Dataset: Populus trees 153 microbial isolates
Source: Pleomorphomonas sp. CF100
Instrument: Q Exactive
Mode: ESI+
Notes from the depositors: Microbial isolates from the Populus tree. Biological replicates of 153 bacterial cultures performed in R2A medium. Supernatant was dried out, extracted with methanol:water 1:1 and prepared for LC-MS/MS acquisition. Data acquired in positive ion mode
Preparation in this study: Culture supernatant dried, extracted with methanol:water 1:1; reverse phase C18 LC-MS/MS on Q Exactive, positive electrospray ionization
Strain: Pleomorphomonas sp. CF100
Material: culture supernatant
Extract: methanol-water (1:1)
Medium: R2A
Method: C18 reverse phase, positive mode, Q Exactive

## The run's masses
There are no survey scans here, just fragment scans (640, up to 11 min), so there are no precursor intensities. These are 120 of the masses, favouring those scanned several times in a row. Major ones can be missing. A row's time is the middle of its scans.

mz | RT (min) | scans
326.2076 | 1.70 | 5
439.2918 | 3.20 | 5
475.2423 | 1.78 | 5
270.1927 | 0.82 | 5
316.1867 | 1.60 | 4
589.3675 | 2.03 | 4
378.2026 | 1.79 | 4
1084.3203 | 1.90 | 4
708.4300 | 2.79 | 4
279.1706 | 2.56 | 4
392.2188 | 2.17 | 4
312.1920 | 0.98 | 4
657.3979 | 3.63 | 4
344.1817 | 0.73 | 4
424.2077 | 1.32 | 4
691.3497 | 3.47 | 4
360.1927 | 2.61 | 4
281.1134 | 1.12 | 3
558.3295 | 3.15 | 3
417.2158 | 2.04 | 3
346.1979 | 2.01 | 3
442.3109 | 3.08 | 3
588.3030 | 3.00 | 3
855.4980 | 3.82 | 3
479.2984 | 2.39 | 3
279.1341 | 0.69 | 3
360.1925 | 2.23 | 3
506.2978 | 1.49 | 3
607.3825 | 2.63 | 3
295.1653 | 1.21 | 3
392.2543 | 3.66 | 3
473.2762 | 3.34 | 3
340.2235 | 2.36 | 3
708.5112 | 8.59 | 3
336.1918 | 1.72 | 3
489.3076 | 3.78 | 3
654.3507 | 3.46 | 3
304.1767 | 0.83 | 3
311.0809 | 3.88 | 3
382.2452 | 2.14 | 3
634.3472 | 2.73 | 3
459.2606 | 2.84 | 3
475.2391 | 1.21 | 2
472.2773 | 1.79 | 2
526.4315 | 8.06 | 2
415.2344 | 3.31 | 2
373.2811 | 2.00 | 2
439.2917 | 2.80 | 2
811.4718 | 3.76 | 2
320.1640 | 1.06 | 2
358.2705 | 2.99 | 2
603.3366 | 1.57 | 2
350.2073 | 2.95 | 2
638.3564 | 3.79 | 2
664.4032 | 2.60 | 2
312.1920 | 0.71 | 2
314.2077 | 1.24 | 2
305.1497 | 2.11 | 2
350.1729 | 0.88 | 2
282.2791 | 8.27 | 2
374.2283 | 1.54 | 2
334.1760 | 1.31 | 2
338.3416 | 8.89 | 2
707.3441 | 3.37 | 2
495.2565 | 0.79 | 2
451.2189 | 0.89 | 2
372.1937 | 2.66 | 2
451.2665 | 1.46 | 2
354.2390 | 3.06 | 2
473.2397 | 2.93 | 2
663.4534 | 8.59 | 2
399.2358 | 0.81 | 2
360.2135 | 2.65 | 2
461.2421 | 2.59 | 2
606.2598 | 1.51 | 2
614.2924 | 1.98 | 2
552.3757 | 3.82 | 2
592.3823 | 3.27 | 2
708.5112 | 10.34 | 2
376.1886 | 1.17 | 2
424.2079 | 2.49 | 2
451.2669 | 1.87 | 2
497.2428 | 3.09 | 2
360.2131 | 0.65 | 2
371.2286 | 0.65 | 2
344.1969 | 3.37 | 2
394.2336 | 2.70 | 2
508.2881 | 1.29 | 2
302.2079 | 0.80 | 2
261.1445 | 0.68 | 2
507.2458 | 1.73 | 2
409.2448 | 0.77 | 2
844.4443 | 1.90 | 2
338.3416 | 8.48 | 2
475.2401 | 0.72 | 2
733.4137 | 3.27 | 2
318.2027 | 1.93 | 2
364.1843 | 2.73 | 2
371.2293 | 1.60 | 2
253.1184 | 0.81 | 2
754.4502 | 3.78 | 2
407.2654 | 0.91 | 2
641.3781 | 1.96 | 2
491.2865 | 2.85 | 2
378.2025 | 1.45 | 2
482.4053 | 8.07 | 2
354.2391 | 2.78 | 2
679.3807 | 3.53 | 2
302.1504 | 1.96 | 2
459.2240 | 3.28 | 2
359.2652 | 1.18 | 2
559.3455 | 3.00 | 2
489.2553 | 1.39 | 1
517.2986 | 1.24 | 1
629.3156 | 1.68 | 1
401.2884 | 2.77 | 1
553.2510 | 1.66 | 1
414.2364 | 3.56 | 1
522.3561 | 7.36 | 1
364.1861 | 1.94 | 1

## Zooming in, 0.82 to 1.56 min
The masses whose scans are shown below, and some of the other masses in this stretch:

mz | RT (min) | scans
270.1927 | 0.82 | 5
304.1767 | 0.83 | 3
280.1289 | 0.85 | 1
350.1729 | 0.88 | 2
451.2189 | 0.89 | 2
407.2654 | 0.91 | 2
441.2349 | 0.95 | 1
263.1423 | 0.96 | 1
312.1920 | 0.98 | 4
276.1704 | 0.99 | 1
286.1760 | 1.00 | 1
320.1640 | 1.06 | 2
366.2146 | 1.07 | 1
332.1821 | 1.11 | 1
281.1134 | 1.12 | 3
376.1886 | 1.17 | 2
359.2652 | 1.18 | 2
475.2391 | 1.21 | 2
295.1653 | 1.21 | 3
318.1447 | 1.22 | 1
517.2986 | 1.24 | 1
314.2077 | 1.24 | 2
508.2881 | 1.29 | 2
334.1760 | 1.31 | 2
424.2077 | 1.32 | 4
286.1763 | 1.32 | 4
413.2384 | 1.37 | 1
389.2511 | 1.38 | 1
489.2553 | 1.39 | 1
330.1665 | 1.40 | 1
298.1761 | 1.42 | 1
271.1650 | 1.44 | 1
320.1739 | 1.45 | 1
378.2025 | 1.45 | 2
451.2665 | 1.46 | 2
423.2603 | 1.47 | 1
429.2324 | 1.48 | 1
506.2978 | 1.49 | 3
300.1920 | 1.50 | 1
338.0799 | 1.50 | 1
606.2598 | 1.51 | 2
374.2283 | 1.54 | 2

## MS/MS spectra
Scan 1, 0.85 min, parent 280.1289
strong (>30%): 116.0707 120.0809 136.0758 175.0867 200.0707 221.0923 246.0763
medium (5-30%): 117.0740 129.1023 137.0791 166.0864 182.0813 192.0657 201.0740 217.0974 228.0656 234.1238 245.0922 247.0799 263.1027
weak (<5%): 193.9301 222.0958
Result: Ion C13H18N3O4+, likely [M+H]+ of C13H17N3O4; structure open.
Peak formulas, by exact mass: 263.1027: C13H15N2O4+ (NH3 lost) | 245.0922: C13H13N2O3+ (H2O + NH3 lost) | 234.1238: C12H16N3O2+ (CH2O2 lost) | 221.0923: C11H13N2O3+ (C2H5NO lost) | 217.0974: C12H13N2O2+ (CH5NO2 lost) | 200.0707: C12H10NO2+ | 192.0657: C10H10NO3+ (C3H8N2O lost) | 182.0813: C9H12NO3+ (C4H6N2O lost) | 175.0867: C10H11N2O+ | 166.0864: C9H12NO2+ | 116.0707: C5H10NO2+

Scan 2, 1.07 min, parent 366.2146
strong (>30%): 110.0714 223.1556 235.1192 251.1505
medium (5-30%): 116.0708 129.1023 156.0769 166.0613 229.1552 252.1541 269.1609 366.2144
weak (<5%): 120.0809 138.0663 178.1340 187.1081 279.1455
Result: Ion C17H28N5O4+, likely [M+H]+ of C17H27N5O4; structure open.
Peak formulas, by exact mass: 366.2144: C17H28N5O4+ precursor | 279.1455: C13H19N4O3+ (C4H9NO lost) | 269.1609: C12H21N4O3+ (C5H7NO lost) | 251.1505: C12H19N4O2+ | 235.1192: C11H15N4O2+ | 229.1552: C11H21N2O3+ | 223.1556: C11H19N4O+ | 187.1081: C8H15N2O3+ | 178.1340: C10H16N3+ | 166.0613: C7H8N3O2+ | 156.0769: C6H10N3O2+ | 138.0663: C6H8N3O+ | 116.0708: C5H10NO2+ | 110.0714: C5H8N3+

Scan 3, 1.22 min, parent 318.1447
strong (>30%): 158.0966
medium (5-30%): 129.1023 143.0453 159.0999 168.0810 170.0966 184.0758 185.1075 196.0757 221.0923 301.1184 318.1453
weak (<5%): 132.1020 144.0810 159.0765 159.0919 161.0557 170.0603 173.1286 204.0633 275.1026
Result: Ion C16H20N3O4+, likely [M+H]+ of C16H19N3O4; structure open.
Ranked candidates for C16H19N3O4 [M+H]+: CC1NC(C(=O)NC(CO)C(=O)O)Cc2c1[nH]c1ccccc21 (in silico) (0.14) | not listed (0.86)
Peak formulas, by exact mass: 318.1453: C16H20N3O4+ precursor | 301.1184: C16H17N2O4+ (NH3 lost) | 275.1026: C14H15N2O4+ (C2H5N lost) | 221.0923: C11H13N2O3+ (C5H7NO lost) | 196.0757: C13H10NO+ | 185.1075: C12H13N2+ | 184.0758: C12H10NO+ | 170.0966: C12H12N+ | 170.0603: C11H8NO+ | 168.0810: C12H10N+ | 161.0557: C5H9N2O4+ | 159.0919: C10H11N2+ | 159.0765: C6H11N2O3+ | 158.0966: C11H12N+ | 144.0810: C10H10N+ | 143.0453: C5H7N2O3+ | 132.1020: C6H14NO2+

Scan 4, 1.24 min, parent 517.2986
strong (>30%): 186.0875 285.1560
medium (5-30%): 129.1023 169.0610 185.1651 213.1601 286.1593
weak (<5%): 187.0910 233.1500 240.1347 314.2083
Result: Ion C22H41N6O8+, likely [M+H]+ of C22H40N6O8; structure open.
Peak formulas, by exact mass: 314.2083: C15H28N3O4+ | 285.1560: C12H21N4O4+ | 240.1347: C11H18N3O3+ | 233.1500: C10H21N2O4+ | 213.1601: C11H21N2O2+ | 186.0875: C7H12N3O3+ | 185.1651: C10H21N2O+ | 169.0610: C7H9N2O3+

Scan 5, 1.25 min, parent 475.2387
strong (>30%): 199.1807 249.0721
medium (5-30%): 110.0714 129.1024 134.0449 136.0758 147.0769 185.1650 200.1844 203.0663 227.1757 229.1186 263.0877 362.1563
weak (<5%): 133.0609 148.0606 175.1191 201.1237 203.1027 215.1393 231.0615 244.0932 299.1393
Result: Ion C20H35N4O9+, likely [M+H]+ of C20H34N4O9; structure open.
Peak formulas, by exact mass: 362.1563: C14H24N3O8+ | 299.1393: C17H19N2O3+ | 263.0877: C9H15N2O7+ | 249.0721: C8H13N2O7+ | 244.0932: C9H14N3O5+ | 231.0615: C8H11N2O6+ | 229.1186: C10H17N2O4+ | 227.1757: C12H23N2O2+ | 215.1393: C10H19N2O3+ | 203.1027: C8H15N2O4+ | 203.0663: C7H11N2O5+ | 201.1237: C9H17N2O3+ | 199.1807: C11H23N2O+ | 185.1650: C10H21N2O+ | 175.1191: C6H15N4O2+ | 148.0606: C5H10NO4+ | 147.0769: C5H11N2O3+ | 134.0449: C4H8NO4+ | 133.0609: C4H9N2O3+ | 110.0714: C5H8N3+

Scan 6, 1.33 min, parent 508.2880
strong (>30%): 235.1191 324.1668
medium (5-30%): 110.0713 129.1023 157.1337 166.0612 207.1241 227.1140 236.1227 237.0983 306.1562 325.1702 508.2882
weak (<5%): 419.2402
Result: Ion C23H38N7O6+, likely [M+H]+ of C23H37N7O6; structure open.
Ranked candidates for C23H37N7O6 [M+H]+: CC(C)CC(NC(=O)C(C)N)C(=O)N1CCCC1C(=O)NC(Cc1c[nH]cn1)C(=O)NC(C)C(=O)O (0.18) | CCC(C)C(NC(=O)C(C)N)C(=O)N1CCCC1C(=O)NC(Cc1cnc[nH]1)C(=O)NC(C)C(=O)O (in silico) (0.03) | not listed (0.79)
Peak formulas, by exact mass: 508.2882: C23H38N7O6+ precursor | 419.2402: C20H31N6O4+ (C3H7NO2 lost) | 324.1668: C14H22N5O4+ | 306.1562: C14H20N5O3+ | 237.0983: C10H13N4O3+ | 235.1191: C11H15N4O2+ | 227.1140: C9H15N4O3+ | 207.1241: C10H15N4O+ | 166.0612: C7H8N3O2+ | 157.1337: C8H17N2O+ | 110.0713: C5H8N3+

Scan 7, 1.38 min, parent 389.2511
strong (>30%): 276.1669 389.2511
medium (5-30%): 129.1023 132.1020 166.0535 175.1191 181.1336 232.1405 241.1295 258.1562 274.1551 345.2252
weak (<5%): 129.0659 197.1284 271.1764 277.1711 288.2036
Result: Best ion formula, uncertain: C16H33N6O5+. Likely class: Polypeptides.
Peak formulas, by exact mass: 389.2511: C16H33N6O5+ precursor | 345.2252: C14H29N6O4+ (C2H4O lost) | 288.2036: C12H26N5O3+ | 276.1669: C10H22N5O4+ | 274.1551: C15H20N3O2+ | 271.1764: C12H23N4O3+ | 258.1562: C10H20N5O3+ | 241.1295: C10H17N4O3+ | 232.1405: C8H18N5O3+ | 197.1284: C10H17N2O2+ | 181.1336: C10H17N2O+ | 175.1191: C6H15N4O2+ | 132.1020: C6H14NO2+ | 129.0659: C5H9N2O2+

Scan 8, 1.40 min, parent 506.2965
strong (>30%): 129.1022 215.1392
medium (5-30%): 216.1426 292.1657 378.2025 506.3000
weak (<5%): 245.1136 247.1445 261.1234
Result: Ion C25H40N5O6+, likely [M+H]+ of C25H39N5O6; structure open.
Ranked candidates for C25H39N5O6 [M+H]+: CC(C)C(NC(=O)C1CCCN1C(=O)C(Cc1ccc(O)cc1)NC(=O)C(N)CCCCN)C(=O)O (in silico) (0.21) | not listed (0.79)
Peak formulas, by exact mass: 506.3000: C25H40N5O6+ precursor | 378.2025: C19H28N3O5+ | 292.1657: C15H22N3O3+ | 261.1234: C14H17N2O3+ | 247.1445: C14H19N2O2+ | 245.1136: C10H17N2O5+ | 215.1392: C10H19N2O3+

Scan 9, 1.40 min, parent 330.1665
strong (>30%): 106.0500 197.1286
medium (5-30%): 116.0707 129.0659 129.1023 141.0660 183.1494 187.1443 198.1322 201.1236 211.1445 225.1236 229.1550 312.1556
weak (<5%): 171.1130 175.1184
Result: Ion C14H24N3O6+, likely [M+H]+ of C14H23N3O6; structure open.
Peak formulas, by exact mass: 312.1556: C14H22N3O5+ (H2O lost) | 229.1550: C11H21N2O3+ | 225.1236: C11H17N2O3+ | 211.1445: C11H19N2O2+ | 201.1236: C9H17N2O3+ | 197.1286: C10H17N2O2+ | 187.1443: C9H19N2O2+ | 183.1494: C10H19N2O+ | 171.1130: C8H15N2O2+ | 141.0660: C6H9N2O2+ | 129.0659: C5H9N2O2+ | 116.0707: C5H10NO2+ | 106.0500: C3H8NO3+

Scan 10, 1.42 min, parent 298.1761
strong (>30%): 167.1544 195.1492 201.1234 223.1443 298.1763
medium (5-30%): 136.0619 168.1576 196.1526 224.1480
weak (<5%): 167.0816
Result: Best ion formula, uncertain: C14H24N3O4+.
Peak formulas, by exact mass: 298.1763: C14H24N3O4+ precursor | 223.1443: C12H19N2O2+ (C2H5NO2 lost) | 201.1234: C9H17N2O3+ (C5H7NO lost) | 195.1492: C11H19N2O+ | 167.1544: C10H19N2+ | 167.0816: C8H11N2O2+

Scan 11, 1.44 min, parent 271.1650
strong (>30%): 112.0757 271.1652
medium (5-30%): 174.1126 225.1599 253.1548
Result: Ion C13H23N2O4+, likely [M+H]+ of C13H22N2O4; structure open. Likely class: Carboxylic acids and derivatives.
Peak formulas, by exact mass: 271.1652: C13H23N2O4+ precursor | 253.1548: C13H21N2O3+ (H2O lost) | 225.1599: C12H21N2O2+ (CH2O2 lost) | 174.1126: C8H16NO3+ (C5H7NO lost) | 112.0757: C6H10NO+

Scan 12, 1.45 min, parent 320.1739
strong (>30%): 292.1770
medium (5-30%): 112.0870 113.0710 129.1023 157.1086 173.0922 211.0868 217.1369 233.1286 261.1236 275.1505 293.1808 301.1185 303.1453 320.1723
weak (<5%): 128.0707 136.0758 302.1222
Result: Fragments with one fitting formula: 173.0922 C7H13N2O3+, 157.1086 C6H13N4O+, 113.0710 C5H9N2O+, 112.0870 C5H10N3+.

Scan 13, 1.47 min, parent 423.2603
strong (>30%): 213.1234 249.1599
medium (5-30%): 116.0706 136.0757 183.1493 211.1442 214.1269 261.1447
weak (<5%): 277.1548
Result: Ion C21H35N4O5+, likely [M+H]+ of C21H34N4O5; structure open.
Ranked candidates for C21H34N4O5 [M+H]+: CCC(C)C(NC(=O)C1CCCN1)C(=O)N1CCCC1C(=O)N1CCCC1C(=O)O (in silico) (0.07) | CC(C)CC(NC(=O)C1CCCN1)C(=O)N1CCCC1C(=O)N1CCCC1C(=O)O (in silico) (0.05) | not listed (0.88)
Peak formulas, by exact mass: 277.1548: C15H21N2O3+ | 261.1447: C11H21N2O5+ | 249.1599: C14H21N2O2+ | 213.1234: C10H17N2O3+ | 211.1442: C11H19N2O2+ | 183.1493: C10H19N2O+ | 116.0706: C5H10NO2+

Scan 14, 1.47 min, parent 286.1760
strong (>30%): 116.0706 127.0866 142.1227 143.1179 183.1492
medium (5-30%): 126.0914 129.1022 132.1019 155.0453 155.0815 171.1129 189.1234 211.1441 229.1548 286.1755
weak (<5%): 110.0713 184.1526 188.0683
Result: Ion C13H24N3O4+, likely [M+H]+ of C13H23N3O4; structure open.
Peak formulas, by exact mass: 286.1755: C13H24N3O4+ precursor | 229.1548: C11H21N2O3+ (C2H3NO lost) | 211.1441: C11H19N2O2+ (C2H5NO2 lost) | 189.1234: C8H17N2O3+ (C5H7NO lost) | 183.1492: C10H19N2O+ | 171.1129: C8H15N2O2+ | 155.0815: C7H11N2O2+ | 155.0453: C6H7N2O3+ | 143.1179: C7H15N2O+ | 142.1227: C8H16NO+ | 132.1019: C6H14NO2+ | 127.0866: C6H11N2O+ | 126.0914: C7H12NO+ | 116.0706: C5H10NO2+ | 110.0713: C5H8N3+

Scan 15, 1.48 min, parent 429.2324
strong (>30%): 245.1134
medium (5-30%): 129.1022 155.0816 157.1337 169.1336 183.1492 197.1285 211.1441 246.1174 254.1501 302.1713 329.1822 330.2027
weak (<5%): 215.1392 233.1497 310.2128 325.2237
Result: Ion C19H33N4O7+, likely [M+H]+ of C19H32N4O7; structure open.
Peak formulas, by exact mass: 330.2027: C15H28N3O5+ (C4H5NO2 lost) | 329.1822: C14H25N4O5+ | 310.2128: C16H28N3O3+ | 302.1713: C13H24N3O5+ | 254.1501: C12H20N3O3+ | 245.1134: C10H17N2O5+ | 233.1497: C10H21N2O4+ | 215.1392: C10H19N2O3+ | 211.1441: C11H19N2O2+ | 197.1285: C10H17N2O2+ | 183.1492: C10H19N2O+ | 169.1336: C9H17N2O+ | 157.1337: C8H17N2O+ | 155.0816: C7H11N2O2+

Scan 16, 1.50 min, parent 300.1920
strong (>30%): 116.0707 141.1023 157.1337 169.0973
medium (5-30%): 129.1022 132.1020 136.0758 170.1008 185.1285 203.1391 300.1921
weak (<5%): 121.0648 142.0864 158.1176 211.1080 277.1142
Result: Ion C14H26N3O4+, likely [M+H]+ of C14H25N3O4; structure open.
Peak formulas, by exact mass: 300.1921: C14H26N3O4+ precursor | 211.1080: C10H15N2O3+ (C4H11NO lost) | 203.1391: C9H19N2O3+ (C5H7NO lost) | 185.1285: C9H17N2O2+ | 169.0973: C8H13N2O2+ | 158.1176: C8H16NO2+ | 157.1337: C8H17N2O+ | 142.0864: C7H12NO2+ | 141.1023: C7H13N2O+ | 132.1020: C6H14NO2+ | 121.0648: C8H9O+ | 116.0707: C5H10NO2+

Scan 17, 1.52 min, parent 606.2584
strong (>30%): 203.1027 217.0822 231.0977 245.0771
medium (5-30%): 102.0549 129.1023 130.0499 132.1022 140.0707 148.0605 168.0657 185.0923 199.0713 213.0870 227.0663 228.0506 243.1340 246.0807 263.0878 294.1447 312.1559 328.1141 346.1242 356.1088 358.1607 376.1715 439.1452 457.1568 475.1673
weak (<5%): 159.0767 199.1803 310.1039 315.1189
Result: Ion C24H40N5O13+, likely [M+H]+ of C24H39N5O13; structure open.
Peak formulas, by exact mass: 475.1673: C18H27N4O11+ | 457.1568: C18H25N4O10+ | 439.1452: C17H27O13+ | 376.1715: C15H26N3O8+ | 358.1607: C15H24N3O7+ | 356.1088: C14H18N3O8+ | 346.1242: C13H20N3O8+ | 328.1141: C13H18N3O7+ | 315.1189: C13H19N2O7+ | 312.1559: C14H22N3O5+ | 310.1039: C13H16N3O6+ | 294.1447: C14H20N3O4+ | 263.0878: C9H15N2O7+ | 245.0771: C9H13N2O6+ | 243.1340: C11H19N2O4+ | 231.0977: C9H15N2O5+ | 228.0506: C9H10NO6+ | 227.0663: C9H11N2O5+ | 217.0822: C8H13N2O5+ | 213.0870: C9H13N2O4+ | 203.1027: C8H15N2O4+ | 199.1803: C11H23N2O+ | 199.0713: C8H11N2O4+ | 185.0923: C8H13N2O3+ | 168.0657: C8H10NO3+ | 159.0767: C6H11N2O3+ | 148.0605: C5H10NO4+ | 140.0707: C7H10NO2+ | 132.1022: C6H14NO2+ | 130.0499: C5H8NO3+ | 102.0549: C4H8NO2+

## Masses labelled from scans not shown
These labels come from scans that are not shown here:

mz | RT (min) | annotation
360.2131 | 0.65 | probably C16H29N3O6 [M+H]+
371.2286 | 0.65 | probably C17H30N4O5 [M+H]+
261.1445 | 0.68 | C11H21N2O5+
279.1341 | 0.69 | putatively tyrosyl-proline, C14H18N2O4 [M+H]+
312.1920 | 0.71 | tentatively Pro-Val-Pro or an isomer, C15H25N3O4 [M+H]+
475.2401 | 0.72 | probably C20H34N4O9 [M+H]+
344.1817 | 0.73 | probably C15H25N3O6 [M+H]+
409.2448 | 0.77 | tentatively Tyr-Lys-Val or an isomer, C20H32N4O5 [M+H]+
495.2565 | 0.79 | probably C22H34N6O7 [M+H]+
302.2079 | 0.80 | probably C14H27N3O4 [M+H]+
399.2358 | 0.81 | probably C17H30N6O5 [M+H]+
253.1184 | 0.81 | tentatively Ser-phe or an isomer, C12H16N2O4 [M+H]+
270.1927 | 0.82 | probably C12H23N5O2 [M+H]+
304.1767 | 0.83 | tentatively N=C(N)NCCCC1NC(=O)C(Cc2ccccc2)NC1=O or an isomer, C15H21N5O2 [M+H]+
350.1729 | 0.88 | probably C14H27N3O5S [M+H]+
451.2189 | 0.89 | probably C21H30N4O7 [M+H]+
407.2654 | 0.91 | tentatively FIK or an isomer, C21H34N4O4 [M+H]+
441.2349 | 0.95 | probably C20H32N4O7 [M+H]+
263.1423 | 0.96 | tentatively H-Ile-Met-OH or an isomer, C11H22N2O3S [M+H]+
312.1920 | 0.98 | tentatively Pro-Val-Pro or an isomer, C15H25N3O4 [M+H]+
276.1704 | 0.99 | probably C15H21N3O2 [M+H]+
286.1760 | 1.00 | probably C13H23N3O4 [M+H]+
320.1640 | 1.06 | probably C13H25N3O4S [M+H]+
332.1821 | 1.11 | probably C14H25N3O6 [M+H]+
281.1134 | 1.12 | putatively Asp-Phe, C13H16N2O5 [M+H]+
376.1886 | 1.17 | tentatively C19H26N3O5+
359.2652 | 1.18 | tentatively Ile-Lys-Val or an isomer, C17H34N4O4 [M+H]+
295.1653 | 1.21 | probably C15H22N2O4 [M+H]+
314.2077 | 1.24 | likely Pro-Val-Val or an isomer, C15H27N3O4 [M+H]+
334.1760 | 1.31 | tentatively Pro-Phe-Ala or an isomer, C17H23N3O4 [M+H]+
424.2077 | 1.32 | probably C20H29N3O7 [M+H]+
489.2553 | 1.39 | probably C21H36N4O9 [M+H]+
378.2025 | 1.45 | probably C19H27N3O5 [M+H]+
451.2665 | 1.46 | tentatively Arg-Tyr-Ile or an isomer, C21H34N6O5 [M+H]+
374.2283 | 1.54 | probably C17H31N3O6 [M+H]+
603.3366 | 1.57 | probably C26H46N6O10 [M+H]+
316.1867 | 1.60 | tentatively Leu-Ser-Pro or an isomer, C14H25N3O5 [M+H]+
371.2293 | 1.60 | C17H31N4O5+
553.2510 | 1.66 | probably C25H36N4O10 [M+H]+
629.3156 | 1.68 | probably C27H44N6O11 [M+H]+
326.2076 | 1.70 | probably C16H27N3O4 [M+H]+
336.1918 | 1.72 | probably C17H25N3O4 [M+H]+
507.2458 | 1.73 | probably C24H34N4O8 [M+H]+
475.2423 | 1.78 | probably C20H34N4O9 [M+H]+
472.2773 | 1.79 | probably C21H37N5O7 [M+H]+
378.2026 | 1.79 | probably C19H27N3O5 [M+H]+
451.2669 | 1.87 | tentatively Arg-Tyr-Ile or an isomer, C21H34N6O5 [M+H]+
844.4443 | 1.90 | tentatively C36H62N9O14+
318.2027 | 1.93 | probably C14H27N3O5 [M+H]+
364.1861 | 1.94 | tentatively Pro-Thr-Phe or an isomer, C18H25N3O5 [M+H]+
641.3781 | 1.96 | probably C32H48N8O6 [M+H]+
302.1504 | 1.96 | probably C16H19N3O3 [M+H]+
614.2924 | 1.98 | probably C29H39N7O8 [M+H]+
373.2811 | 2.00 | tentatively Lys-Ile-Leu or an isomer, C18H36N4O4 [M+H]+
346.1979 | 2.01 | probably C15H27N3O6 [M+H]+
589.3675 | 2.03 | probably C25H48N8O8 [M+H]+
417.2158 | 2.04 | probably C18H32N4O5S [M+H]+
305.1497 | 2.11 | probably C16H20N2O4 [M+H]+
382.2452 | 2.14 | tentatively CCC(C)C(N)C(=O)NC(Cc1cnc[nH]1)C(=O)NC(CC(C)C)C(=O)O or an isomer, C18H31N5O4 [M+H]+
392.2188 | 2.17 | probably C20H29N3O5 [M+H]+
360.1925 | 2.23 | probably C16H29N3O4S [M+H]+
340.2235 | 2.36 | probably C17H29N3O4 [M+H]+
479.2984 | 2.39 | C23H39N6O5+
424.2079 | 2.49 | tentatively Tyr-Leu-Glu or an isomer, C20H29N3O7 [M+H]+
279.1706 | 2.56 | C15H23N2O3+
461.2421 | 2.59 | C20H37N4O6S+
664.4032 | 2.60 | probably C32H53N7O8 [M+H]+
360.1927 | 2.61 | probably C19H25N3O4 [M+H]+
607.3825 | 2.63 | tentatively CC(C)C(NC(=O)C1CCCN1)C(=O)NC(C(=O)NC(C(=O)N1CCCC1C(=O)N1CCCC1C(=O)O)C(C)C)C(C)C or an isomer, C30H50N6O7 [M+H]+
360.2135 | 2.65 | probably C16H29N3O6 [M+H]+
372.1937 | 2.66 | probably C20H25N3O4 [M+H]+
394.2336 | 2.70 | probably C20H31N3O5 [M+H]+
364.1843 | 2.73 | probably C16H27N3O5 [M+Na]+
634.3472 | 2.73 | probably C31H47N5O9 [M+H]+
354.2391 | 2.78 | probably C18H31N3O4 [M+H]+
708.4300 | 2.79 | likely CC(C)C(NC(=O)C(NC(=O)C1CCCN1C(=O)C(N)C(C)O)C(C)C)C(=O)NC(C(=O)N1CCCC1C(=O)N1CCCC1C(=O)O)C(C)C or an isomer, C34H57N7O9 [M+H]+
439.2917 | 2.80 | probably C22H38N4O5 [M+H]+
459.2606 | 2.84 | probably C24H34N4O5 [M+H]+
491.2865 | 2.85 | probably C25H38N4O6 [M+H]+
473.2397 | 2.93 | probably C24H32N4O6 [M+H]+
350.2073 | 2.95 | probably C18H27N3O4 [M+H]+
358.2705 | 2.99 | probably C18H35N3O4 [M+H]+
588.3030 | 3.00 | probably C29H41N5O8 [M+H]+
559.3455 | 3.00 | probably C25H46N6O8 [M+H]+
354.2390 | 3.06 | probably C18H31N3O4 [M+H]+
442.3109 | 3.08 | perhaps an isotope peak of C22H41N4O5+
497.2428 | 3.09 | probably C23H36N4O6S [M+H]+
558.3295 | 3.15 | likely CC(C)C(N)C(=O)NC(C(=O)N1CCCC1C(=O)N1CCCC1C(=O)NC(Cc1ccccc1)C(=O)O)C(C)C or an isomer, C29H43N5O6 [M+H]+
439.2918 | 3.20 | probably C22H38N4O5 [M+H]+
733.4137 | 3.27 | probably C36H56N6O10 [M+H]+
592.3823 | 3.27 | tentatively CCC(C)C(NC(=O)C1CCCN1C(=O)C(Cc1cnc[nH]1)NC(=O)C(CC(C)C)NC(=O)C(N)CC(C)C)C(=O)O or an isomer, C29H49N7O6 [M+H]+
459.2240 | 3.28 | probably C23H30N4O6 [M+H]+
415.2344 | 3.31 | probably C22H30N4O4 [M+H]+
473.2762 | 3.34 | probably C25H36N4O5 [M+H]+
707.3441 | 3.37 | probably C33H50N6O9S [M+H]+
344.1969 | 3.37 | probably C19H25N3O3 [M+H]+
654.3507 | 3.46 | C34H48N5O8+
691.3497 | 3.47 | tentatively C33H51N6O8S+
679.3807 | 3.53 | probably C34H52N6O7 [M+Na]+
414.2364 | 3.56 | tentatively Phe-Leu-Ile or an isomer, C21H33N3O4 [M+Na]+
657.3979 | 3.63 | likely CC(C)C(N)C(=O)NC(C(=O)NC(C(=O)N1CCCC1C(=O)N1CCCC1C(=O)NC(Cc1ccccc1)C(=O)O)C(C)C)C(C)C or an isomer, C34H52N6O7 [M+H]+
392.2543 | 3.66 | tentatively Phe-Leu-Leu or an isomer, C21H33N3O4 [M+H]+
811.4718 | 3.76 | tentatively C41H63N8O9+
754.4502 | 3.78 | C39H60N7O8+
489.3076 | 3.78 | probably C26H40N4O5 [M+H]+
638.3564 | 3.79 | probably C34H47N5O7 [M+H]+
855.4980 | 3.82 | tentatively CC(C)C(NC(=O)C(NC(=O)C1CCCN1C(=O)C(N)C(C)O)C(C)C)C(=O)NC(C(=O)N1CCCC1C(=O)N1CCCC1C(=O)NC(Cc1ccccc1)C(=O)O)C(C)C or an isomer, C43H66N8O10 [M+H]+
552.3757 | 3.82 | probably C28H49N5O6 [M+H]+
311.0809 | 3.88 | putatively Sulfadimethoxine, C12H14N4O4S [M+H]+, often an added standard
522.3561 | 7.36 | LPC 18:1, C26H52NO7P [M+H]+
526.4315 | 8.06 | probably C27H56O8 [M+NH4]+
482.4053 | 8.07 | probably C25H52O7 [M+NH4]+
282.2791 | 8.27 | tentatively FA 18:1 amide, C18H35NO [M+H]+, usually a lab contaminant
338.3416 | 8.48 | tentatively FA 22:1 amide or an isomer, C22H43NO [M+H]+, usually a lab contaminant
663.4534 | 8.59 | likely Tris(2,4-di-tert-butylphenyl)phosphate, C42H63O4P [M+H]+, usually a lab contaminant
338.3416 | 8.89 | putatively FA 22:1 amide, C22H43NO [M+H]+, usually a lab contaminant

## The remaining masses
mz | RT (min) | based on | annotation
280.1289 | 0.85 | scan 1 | probably C13H17N3O4 [M+H]+
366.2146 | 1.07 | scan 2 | probably C17H27N5O4 [M+H]+
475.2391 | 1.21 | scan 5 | probably C20H34N4O9 [M+H]+
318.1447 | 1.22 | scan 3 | probably C16H19N3O4 [M+H]+
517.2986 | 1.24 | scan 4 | probably C22H40N6O8 [M+H]+
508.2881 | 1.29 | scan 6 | probably C23H37N7O6 [M+H]+
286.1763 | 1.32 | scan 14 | probably C13H23N3O4 [M+H]+
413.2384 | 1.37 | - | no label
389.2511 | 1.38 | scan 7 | tentatively C16H33N6O5+
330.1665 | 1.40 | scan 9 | probably C14H23N3O6 [M+H]+
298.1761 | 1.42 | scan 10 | tentatively C14H24N3O4+
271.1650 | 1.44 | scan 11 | probably C13H22N2O4 [M+H]+
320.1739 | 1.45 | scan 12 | no label
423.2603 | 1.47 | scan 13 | probably C21H34N4O5 [M+H]+
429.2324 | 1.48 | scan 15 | probably C19H32N4O7 [M+H]+
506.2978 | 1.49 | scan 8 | probably C25H39N5O6 [M+H]+
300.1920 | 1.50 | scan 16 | probably C14H25N3O4 [M+H]+
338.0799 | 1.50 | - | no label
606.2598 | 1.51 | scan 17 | probably C24H39N5O13 [M+H]+
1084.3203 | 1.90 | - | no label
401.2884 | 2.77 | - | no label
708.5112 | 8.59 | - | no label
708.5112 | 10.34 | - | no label